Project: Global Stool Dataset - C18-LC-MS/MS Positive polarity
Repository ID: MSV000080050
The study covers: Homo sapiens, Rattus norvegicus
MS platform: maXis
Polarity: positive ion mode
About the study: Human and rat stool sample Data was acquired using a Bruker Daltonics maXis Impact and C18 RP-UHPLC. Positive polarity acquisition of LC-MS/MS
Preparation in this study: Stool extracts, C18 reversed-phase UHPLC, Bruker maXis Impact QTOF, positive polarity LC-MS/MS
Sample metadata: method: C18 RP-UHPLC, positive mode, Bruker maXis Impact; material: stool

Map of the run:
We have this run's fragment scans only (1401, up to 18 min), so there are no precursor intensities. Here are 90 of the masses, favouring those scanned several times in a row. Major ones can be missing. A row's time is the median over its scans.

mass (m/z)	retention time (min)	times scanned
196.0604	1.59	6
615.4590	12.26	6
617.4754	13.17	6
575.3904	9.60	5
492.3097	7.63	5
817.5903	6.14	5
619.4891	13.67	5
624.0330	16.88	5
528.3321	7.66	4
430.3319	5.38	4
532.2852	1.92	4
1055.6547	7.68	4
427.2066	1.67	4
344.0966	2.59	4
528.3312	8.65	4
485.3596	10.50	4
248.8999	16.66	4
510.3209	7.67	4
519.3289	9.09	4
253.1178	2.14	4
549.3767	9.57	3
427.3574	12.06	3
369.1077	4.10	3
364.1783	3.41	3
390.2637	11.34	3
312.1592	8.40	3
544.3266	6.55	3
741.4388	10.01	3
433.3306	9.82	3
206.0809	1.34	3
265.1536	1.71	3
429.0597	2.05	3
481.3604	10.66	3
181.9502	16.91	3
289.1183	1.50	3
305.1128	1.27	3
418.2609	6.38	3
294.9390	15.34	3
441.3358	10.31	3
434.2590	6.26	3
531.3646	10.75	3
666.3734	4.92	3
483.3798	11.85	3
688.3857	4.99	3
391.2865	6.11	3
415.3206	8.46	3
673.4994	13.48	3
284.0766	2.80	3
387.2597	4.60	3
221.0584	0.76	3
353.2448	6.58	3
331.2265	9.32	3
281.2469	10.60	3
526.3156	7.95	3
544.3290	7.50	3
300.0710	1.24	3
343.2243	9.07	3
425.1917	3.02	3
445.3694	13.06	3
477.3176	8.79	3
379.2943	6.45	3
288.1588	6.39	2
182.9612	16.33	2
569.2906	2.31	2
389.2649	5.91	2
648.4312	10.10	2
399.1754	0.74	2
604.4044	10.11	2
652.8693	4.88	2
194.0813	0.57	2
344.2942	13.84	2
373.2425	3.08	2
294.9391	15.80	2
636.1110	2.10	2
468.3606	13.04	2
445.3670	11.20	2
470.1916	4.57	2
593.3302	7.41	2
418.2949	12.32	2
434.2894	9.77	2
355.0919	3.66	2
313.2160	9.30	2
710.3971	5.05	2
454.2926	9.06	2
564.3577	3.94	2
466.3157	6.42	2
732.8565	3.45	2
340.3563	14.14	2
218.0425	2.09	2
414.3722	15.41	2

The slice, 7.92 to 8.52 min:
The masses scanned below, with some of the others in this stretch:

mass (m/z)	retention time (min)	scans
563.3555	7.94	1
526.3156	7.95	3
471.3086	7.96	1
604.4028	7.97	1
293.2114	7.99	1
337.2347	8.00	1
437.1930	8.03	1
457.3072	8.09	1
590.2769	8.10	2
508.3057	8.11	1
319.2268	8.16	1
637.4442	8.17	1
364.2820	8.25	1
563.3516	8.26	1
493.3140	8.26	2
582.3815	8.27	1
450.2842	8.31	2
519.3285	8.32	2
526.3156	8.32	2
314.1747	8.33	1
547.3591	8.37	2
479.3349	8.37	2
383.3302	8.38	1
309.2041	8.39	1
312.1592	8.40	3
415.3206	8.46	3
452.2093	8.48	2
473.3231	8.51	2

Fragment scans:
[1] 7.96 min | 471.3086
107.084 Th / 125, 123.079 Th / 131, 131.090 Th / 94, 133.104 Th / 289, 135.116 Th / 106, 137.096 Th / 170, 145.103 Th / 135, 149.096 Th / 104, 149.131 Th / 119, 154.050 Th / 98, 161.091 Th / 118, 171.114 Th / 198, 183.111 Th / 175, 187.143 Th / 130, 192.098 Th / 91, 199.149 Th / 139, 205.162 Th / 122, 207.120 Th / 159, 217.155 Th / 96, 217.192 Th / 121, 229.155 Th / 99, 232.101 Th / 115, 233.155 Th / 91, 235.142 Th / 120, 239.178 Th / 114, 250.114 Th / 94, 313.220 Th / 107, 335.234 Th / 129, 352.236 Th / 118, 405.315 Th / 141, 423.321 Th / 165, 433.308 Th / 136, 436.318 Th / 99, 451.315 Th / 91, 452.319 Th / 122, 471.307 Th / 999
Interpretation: Tentative composition C27H44NaO5+. Another ion of the same compound would help confirm this.

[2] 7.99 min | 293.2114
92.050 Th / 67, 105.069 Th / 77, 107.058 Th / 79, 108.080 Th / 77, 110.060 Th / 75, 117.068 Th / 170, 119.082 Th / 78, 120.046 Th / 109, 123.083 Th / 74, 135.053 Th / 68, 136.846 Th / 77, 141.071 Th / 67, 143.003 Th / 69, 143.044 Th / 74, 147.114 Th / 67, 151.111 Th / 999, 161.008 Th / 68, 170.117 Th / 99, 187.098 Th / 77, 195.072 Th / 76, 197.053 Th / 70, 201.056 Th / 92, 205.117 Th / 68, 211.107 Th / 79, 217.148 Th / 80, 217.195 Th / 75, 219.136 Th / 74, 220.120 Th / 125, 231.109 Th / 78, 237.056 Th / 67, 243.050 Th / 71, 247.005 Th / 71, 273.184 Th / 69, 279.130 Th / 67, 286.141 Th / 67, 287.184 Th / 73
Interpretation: Tentative composition C18H29O3+.
Structure candidates for C18H28O3 [M+H]+, most likely first: Mueggelone, CCC=CCC1OC1C=CC1CCCCCCCC(=O)O1 0.22; 12,13(S)-EOTrE, CCC=CCC1OC1=CC=CCCCCCCCC(=O)O 0.04; other 0.74
Peak formulas, by exact mass: 105.069 C8H9+ loss of C10H20O3; 117.068 C9H9+ loss of C9H20O3; 151.111 C10H15O+ loss of C8H14O2; 217.195 C16H25+ loss of C2H4O3; 219.136 C14H19O2+ loss of C4H10O

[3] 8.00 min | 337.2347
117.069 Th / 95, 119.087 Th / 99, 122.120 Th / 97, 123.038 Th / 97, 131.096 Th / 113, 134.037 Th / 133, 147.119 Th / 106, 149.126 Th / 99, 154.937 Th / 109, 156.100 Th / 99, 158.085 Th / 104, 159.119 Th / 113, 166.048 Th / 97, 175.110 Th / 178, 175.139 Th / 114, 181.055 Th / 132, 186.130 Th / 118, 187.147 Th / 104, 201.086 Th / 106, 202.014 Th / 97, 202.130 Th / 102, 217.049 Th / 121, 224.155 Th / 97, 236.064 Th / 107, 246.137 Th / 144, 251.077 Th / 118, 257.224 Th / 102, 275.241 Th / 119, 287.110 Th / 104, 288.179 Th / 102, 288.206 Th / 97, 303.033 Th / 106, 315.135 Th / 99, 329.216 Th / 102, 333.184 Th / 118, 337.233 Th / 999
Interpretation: Tentative composition C20H33O4+. This scan alone may not settle the call. Some main peaks are unassigned, so the spectrum may be mixed.

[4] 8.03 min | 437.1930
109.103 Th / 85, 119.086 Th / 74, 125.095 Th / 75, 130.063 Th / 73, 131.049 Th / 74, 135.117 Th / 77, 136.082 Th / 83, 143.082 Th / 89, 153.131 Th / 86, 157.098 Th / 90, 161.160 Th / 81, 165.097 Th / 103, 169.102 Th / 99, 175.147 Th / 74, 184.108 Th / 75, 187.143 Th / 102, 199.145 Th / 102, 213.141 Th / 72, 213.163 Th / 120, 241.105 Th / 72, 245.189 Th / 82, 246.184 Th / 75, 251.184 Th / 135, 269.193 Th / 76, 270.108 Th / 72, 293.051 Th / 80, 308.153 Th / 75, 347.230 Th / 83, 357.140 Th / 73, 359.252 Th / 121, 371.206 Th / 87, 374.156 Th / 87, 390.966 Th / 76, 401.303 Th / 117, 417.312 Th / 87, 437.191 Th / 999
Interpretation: Tentative composition C24H30NaO6+. This scan alone may not settle the call.

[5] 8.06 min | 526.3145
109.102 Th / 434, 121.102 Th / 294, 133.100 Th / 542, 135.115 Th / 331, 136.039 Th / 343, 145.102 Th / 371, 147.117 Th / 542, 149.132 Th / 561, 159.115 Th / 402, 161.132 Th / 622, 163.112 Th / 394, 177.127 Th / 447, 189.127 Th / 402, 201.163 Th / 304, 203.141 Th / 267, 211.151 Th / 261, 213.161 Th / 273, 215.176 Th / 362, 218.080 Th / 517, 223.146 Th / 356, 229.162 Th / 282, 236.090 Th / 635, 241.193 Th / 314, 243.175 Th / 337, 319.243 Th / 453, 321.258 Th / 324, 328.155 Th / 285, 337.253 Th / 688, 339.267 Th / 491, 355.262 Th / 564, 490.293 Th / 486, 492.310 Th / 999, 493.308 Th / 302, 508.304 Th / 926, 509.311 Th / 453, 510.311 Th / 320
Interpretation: Tentative composition C31H44NO6+.
Structure candidates for C31H43NO6 [M+H]+, most likely first: CC(CCC(=O)Nc1ccc(O)c(C(=O)O)c1)C1CCC2C3C(O)CC4CC(=O)CCC4(C)C3CCC12C (in silico) 0.17; other 0.83
Peak formulas, by exact mass: 109.102 C8H13+; 121.102 C9H13+; 133.100 C10H13+; 135.115 C10H15+; 136.039 C7H6NO2+; 145.102 C11H13+; 147.117 C11H15+; 149.132 C11H17+; 159.115 C12H15+; 161.132 C12H17+; 163.112 C11H15O+; 177.127 C12H17O+; 189.127 C13H17O+; 201.163 C15H21+; 203.141 C14H19O+; 218.080 C12H12NO3+; 223.146 C17H19+; 236.090 C12H14NO4+; 241.193 C18H25+; 243.175 C17H23O+; 319.243 C24H31+; 321.258 C24H33+; 328.155 C19H22NO4+ loss of C12H22O2; 337.253 C24H33O+ loss of C7H11NO5; 339.267 C24H35O+ loss of C7H9NO5; 355.262 C24H35O2+ loss of C7H9NO4; 490.293 C31H40NO4+ loss of 2 H2O; 508.304 C31H42NO5+ loss of H2O

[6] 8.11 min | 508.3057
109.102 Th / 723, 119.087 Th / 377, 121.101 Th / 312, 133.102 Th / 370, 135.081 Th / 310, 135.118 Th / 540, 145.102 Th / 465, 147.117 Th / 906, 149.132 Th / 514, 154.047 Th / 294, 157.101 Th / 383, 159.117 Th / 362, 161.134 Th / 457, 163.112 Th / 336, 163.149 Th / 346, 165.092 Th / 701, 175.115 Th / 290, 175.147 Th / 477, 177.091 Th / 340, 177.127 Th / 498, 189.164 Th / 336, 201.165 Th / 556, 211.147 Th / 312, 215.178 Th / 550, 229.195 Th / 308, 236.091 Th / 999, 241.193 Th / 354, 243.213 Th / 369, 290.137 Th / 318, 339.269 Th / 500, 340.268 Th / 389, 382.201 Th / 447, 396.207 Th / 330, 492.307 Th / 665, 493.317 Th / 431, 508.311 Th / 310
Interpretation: Small ions: 163.149 C12H19+, 159.117 C12H15+, 157.101 C12H13+, 149.132 C11H17+, 147.117 C11H15+, 133.102 C10H13+, 121.101 C9H13+, 109.102 C8H13+. No formula scored well. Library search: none.

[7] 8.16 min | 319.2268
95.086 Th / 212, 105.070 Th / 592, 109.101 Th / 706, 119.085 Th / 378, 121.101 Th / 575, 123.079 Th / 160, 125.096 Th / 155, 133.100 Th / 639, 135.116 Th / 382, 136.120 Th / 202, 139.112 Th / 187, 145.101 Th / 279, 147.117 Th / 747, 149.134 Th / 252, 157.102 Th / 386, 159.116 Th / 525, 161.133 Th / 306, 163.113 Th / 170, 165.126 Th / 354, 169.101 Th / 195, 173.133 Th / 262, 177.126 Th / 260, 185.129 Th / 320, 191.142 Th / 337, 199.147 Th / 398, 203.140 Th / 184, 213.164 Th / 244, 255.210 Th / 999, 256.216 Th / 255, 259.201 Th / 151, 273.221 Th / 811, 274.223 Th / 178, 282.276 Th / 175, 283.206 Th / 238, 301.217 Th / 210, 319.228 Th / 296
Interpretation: Composition C20H31O3+; not identified further.
Peak formulas, by exact mass: 95.086 C7H11+; 105.070 C8H9+; 109.101 C8H13+; 119.085 C9H11+; 121.101 C9H13+ loss of C11H18O3; 123.079 C8H11O+ loss of C12H20O2; 125.096 C8H13O+ loss of C12H18O2; 133.100 C10H13+ loss of C10H18O3; 135.116 C10H15+ loss of C10H16O3; 139.112 C9H15O+ loss of C11H16O2; 145.101 C11H13+ loss of C9H18O3; 147.117 C11H15+ loss of C9H16O3; 159.116 C12H15+ loss of C8H16O3; 161.133 C12H17+ loss of C8H14O3; 165.126 C11H17O+ loss of C9H14O2; 169.101 C13H13+; 173.133 C13H17+ loss of C7H14O3; 177.126 C12H17O+ loss of C8H14O2; 191.142 C13H19O+ loss of C7H12O2; 199.147 C15H19+ loss of C5H12O3; 213.164 C16H21+ loss of C4H10O3; 255.210 C19H27+ loss of CH2O2 + H2O; 273.221 C19H29O+ loss of CH2O2; 283.206 C20H27O+ loss of 2 H2O; 301.217 C20H29O2+ loss of H2O; 319.228 C20H31O3+ precursor

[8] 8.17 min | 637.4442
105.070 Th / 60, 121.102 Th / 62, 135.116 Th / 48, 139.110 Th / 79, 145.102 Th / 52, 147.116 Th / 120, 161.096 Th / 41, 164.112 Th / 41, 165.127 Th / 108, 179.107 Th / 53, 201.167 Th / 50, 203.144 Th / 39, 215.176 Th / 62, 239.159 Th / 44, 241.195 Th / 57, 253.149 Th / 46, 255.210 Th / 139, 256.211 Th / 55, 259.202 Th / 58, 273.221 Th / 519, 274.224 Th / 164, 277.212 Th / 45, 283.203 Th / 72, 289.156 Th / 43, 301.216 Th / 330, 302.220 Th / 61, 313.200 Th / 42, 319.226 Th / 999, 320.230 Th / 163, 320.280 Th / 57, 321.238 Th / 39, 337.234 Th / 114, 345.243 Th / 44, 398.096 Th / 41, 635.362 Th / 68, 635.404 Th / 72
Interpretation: Composition C40H61O6+; not identified further.
Peak formulas, by exact mass: 105.070 C8H9+; 121.102 C9H13+; 135.116 C10H15+; 139.110 C9H15O+; 145.102 C11H13+; 147.116 C11H15+; 161.096 C11H13O+; 165.127 C11H17O+; 179.107 C11H15O2+; 241.195 C18H25+; 255.210 C19H27+; 273.221 C19H29O+; 283.203 C20H27O+; 289.156 C21H21O+; 301.216 C20H29O2+; 313.200 C17H29O5+; 319.226 C20H31O3+; 337.234 C20H33O4+; 345.243 C22H33O3+

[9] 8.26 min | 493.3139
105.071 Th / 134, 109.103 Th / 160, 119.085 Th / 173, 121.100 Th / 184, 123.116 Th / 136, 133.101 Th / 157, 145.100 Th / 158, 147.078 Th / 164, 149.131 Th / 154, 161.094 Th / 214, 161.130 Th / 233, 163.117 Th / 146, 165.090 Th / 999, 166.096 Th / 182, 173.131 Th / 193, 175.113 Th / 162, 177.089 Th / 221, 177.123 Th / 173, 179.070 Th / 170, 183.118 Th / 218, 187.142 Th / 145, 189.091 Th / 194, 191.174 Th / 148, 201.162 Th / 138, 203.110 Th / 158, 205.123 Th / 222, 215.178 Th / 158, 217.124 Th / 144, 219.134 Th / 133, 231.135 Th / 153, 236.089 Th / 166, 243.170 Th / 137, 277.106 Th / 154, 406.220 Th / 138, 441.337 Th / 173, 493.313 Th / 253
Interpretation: Small ions: 133.101 C10H13+. Formula candidates: C26H46NaO7+ 0.19. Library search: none.

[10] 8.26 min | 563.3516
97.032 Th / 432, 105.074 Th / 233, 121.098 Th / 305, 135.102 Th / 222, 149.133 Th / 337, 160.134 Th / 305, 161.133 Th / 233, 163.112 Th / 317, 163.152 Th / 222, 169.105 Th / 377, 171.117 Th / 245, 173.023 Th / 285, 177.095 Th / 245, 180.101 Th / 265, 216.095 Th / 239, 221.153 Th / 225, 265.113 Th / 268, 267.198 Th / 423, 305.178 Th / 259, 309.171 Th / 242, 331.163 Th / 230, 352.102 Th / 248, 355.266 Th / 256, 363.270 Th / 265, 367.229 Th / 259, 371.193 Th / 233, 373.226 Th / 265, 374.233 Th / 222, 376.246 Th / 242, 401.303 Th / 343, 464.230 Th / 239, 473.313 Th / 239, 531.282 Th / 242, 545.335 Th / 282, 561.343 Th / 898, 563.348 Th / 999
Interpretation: Small ions: 171.117 C13H15+, 163.112 C11H15O+, 161.133 C12H17+, 160.134 C8H18NO2+, 149.133 C11H17+. No formula scored well. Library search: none.

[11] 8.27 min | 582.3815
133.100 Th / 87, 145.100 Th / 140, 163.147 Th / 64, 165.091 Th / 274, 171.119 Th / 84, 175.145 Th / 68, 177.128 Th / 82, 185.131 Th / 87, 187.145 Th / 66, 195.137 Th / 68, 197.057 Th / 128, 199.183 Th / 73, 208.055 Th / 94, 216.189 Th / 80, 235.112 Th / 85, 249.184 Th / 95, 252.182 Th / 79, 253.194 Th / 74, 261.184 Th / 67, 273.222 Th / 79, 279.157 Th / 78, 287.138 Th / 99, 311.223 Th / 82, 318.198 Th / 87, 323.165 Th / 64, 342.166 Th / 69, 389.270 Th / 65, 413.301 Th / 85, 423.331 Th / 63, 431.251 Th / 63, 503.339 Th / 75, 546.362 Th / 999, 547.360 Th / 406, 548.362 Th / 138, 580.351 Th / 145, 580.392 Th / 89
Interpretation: Precursor loses 2 H2O to 546.362. No formula scored well. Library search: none.

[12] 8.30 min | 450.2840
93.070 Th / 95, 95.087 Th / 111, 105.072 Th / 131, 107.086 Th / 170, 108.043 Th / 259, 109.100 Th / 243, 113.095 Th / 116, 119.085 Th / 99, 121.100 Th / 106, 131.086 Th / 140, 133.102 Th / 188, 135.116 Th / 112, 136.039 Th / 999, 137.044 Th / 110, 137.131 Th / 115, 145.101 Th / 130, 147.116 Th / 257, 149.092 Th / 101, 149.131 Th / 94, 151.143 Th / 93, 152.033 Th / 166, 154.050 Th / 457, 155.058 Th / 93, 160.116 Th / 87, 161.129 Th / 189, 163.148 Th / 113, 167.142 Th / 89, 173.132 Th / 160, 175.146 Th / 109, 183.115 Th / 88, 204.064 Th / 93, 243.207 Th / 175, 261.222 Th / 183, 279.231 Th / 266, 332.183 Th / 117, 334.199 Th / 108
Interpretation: Tentative composition C25H40NO6+.
Peak formulas, by exact mass: 93.070 C7H9+; 95.087 C7H11+; 107.086 C8H11+; 108.043 C6H6NO+; 109.100 C8H13+; 113.095 C7H13O+; 119.085 C9H11+; 121.100 C9H13+; 131.086 C10H11+; 133.102 C10H13+; 135.116 C10H15+; 136.039 C7H6NO2+; 137.131 C10H17+; 145.101 C11H13+; 147.116 C11H15+; 149.131 C11H17+; 152.033 C7H6NO3+; 154.050 C7H8NO3+; 163.148 C12H19+; 167.142 C11H19O+; 173.132 C13H17+; 175.146 C13H19+; 204.064 C11H10NO3+; 261.222 C18H29O+ loss of C7H11NO5; 279.231 C18H31O2+ loss of C7H9NO4; 332.183 C19H26NO4+ loss of C6H14O2; 334.199 C19H28NO4+ loss of C6H12O2

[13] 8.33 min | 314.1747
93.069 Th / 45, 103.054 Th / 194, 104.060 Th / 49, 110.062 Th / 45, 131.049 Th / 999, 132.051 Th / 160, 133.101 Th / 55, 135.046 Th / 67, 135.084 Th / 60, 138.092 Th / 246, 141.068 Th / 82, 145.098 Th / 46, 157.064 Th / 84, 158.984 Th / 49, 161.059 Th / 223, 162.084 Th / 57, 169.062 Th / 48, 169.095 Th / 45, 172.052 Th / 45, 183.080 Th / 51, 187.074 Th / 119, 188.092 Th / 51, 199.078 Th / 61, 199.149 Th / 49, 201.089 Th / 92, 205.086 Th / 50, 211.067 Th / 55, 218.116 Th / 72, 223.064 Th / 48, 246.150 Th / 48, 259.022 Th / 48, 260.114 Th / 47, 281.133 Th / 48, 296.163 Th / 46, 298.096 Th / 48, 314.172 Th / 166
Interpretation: Tentative composition C19H24NO3+.
Peak formulas, by exact mass: 93.069 C7H9+; 103.054 C8H7+; 131.049 C9H7O+ loss of C10H17NO2; 133.101 C10H13+ loss of C9H11NO3; 138.092 C8H12NO+ loss of C11H12O2; 157.064 C11H9O+ loss of C8H15NO2; 161.059 C10H9O2+ loss of C9H15NO; 183.080 C13H11O+ loss of C6H13NO2; 187.074 C12H11O2+ loss of C7H13NO; 199.149 C15H19+ loss of C4H5NO3; 201.089 C13H13O2+ loss of C6H11NO; 205.086 C12H13O3+ loss of C7H11N; 218.116 C13H16NO2+ loss of C6H8O; 246.150 C15H20NO2+ loss of C4H4O; 296.163 C19H22NO2+ loss of H2O; 314.172 C19H24NO3+ precursor

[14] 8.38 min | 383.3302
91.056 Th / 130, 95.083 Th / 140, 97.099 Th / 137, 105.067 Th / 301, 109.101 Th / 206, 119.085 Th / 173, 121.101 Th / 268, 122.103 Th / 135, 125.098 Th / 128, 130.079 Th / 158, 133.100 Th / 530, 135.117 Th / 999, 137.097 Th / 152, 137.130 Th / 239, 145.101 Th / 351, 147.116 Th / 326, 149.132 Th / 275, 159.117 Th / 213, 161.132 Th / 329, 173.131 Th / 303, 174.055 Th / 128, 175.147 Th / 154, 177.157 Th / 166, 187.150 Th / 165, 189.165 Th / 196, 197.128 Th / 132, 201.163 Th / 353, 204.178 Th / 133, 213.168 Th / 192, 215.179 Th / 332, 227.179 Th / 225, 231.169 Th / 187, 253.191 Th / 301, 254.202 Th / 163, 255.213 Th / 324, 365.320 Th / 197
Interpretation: Composition C27H43O+; not identified further. Class: Steroids and steroid derivatives.
Structure candidates, most likely first: cholest-5-ene-3beta,7alpha,26-triol, CC(CO)CCCC(C)C1CCC2C3C(O)C=C4CC(O)CCC4(C)C3CCC12C as [M+H-2H2O]+ 0.16; 7-dehydrodesmosterol, CC(C)=CCCC(C)C1CCC2C3=CC=C4CC(O)CCC4(C)C3CCC21C as [M+H]+ 0.05; CC(C=CC1CC1C)C1CCC2C3CCC4=CC(O)CCC4(C)C3CCC12C as [M+H]+ 0.04; other 0.75
Peak formulas, by exact mass: 109.101 C8H13+; 119.085 C9H11+; 121.101 C9H13+; 133.100 C10H13+; 135.117 C10H15+; 137.097 C9H13O+; 145.101 C11H13+; 147.116 C11H15+; 149.132 C11H17+; 159.117 C12H15+; 161.132 C12H17+; 173.131 C13H17+; 175.147 C13H19+; 201.163 C15H21+ loss of C12H22O; 215.179 C16H23+ loss of C11H20O; 227.179 C17H23+ loss of C10H20O; 365.320 C27H41+ loss of H2O

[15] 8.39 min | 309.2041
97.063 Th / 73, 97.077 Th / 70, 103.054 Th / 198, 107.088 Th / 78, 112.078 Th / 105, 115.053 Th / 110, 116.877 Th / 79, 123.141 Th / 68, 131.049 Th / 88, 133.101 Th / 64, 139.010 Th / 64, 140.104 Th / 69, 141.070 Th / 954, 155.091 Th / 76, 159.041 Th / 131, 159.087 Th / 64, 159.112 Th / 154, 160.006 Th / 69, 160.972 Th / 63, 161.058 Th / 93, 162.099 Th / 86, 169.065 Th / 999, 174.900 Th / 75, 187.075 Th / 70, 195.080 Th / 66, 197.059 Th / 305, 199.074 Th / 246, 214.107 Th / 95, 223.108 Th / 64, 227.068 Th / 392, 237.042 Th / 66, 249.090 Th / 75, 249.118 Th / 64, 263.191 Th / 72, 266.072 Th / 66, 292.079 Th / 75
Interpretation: Small ions: 133.101 C10H13+, 103.054 C8H7+. No formula scored well. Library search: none.

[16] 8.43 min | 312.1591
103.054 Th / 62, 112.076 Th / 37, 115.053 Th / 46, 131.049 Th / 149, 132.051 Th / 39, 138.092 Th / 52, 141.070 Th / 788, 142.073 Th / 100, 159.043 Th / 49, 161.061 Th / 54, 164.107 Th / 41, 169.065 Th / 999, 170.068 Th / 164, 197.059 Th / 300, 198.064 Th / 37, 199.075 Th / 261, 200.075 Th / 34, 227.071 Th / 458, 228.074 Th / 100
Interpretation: Composition C19H22NO3+; not identified further. Class: Benzodioxoles.
Peak formulas, by exact mass: 103.054 C8H7+; 115.053 C9H7+ loss of C10H15NO3; 131.049 C9H7O+ loss of C10H15NO2; 138.092 C8H12NO+ loss of C11H10O2; 141.070 C11H9+ loss of C8H13NO3; 159.043 C10H7O2+ loss of C9H15NO; 161.061 C10H9O2+ loss of C9H13NO; 164.107 C10H14NO+ loss of C9H8O2; 169.065 C12H9O+ loss of C7H13NO2; 197.059 C13H9O2+ loss of C6H13NO; 199.075 C13H11O2+ loss of C6H11NO; 227.071 C14H11O3+ loss of C5H11N

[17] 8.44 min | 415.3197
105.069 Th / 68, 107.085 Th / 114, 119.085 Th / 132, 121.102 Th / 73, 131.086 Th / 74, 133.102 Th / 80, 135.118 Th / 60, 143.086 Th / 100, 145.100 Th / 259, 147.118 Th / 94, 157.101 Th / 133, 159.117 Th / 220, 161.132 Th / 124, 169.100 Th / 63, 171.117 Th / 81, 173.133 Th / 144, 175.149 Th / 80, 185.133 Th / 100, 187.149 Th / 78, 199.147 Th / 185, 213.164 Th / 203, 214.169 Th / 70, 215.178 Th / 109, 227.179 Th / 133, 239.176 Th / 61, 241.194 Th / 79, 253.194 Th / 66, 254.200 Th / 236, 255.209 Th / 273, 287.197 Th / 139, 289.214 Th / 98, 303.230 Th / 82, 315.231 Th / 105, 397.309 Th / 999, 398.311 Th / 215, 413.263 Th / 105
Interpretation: C27H43O3+; most likely C27H46O5 as [M+H-2H2O]+. No structure assigned. Class: Steroids and steroid derivatives.
Structure candidates for C27H46O5 [M+H-2H2O]+, most likely first: CC(CCCC(C)C1C(O)CC2C3C(O)CC4CC(O)CCC4(C)C3CCC21C)C(=O)O 0.40; trihydroxycholestanoic acid, CC(CCCC(C)C1CCC2C3C(O)CC4CC(O)CCC4(C)C3CC(O)C12C)C(=O)O 0.11; CC(CCCC(C)C1CC(O)C2C3C(O)CC4CC(O)CCC4(C)C3CCC12C)C(=O)O 0.05; 1beta,3alpha,7alpha-trihydroxy-5beta-cholestan-26-oic acid, CC(CCCC(C)C1CCC2C3C(O)CC4CC(O)CC(O)C4(C)C3CCC12C)C(=O)O 0.03; other 0.41
Peak formulas, by exact mass: 105.069 C8H9+; 107.085 C8H11+; 119.085 C9H11+; 121.102 C9H13+; 131.086 C10H11+; 133.102 C10H13+; 143.086 C11H11+; 145.100 C11H13+; 157.101 C12H13+; 159.117 C12H15+; 161.132 C12H17+; 169.100 C13H13+; 171.117 C13H15+; 173.133 C13H17+; 175.149 C13H19+; 185.133 C14H17+; 199.147 C15H19+; 213.164 C16H21+; 215.178 C16H23+; 227.179 C17H23+ loss of C10H20O3; 241.194 C18H25+ loss of C9H18O3; 253.194 C19H25+ loss of C8H18O3; 255.209 C19H27+ loss of C8H16O3; 289.214 C19H29O2+ loss of C8H14O; 303.230 C20H31O2+ loss of C7H12O; 315.231 C21H31O2+ loss of C6H12O; 397.309 C27H41O2+ loss of H2O

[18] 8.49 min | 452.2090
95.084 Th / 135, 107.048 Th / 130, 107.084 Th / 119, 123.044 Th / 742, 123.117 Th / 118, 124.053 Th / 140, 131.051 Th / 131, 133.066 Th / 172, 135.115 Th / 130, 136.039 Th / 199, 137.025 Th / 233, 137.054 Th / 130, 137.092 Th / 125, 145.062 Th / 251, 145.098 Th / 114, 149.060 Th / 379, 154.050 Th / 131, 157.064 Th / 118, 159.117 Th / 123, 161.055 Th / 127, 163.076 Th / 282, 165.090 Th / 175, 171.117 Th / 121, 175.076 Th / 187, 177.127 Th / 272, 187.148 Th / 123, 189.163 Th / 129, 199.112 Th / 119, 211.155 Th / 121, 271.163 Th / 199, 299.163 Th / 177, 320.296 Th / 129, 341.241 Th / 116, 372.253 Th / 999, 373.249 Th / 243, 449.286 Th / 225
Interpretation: Precursor loses SO3 to 372.253. Small ions: 171.117 C13H15+, 159.117 C12H15+, 123.117 C9H15+. No formula scored well. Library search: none.

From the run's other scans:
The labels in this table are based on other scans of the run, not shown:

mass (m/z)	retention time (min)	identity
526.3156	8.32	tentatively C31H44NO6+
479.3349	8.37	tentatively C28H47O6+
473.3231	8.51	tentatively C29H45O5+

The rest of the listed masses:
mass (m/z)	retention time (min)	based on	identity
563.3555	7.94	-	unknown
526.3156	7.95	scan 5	tentatively C31H44NO6+
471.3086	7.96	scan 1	tentatively C27H44NaO5+
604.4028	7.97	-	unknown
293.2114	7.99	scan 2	tentatively C18H29O3+
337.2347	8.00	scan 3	tentatively C20H33O4+ (the spectrum may be mixed)
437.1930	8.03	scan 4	tentatively C24H30NaO6+
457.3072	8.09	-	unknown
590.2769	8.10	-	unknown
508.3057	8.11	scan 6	unknown
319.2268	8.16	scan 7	C20H31O3+
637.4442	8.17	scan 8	C40H61O6+
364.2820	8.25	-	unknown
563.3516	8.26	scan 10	unknown
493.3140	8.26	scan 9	unknown
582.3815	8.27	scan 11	unknown
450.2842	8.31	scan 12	tentatively C25H40NO6+
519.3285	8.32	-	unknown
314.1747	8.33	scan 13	tentatively C19H24NO3+
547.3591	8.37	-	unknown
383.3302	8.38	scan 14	C27H43O+
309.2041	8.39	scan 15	unknown
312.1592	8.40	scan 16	C19H22NO3+
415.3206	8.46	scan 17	probably C27H46O5 [M+H-2H2O]+
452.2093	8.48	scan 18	unknown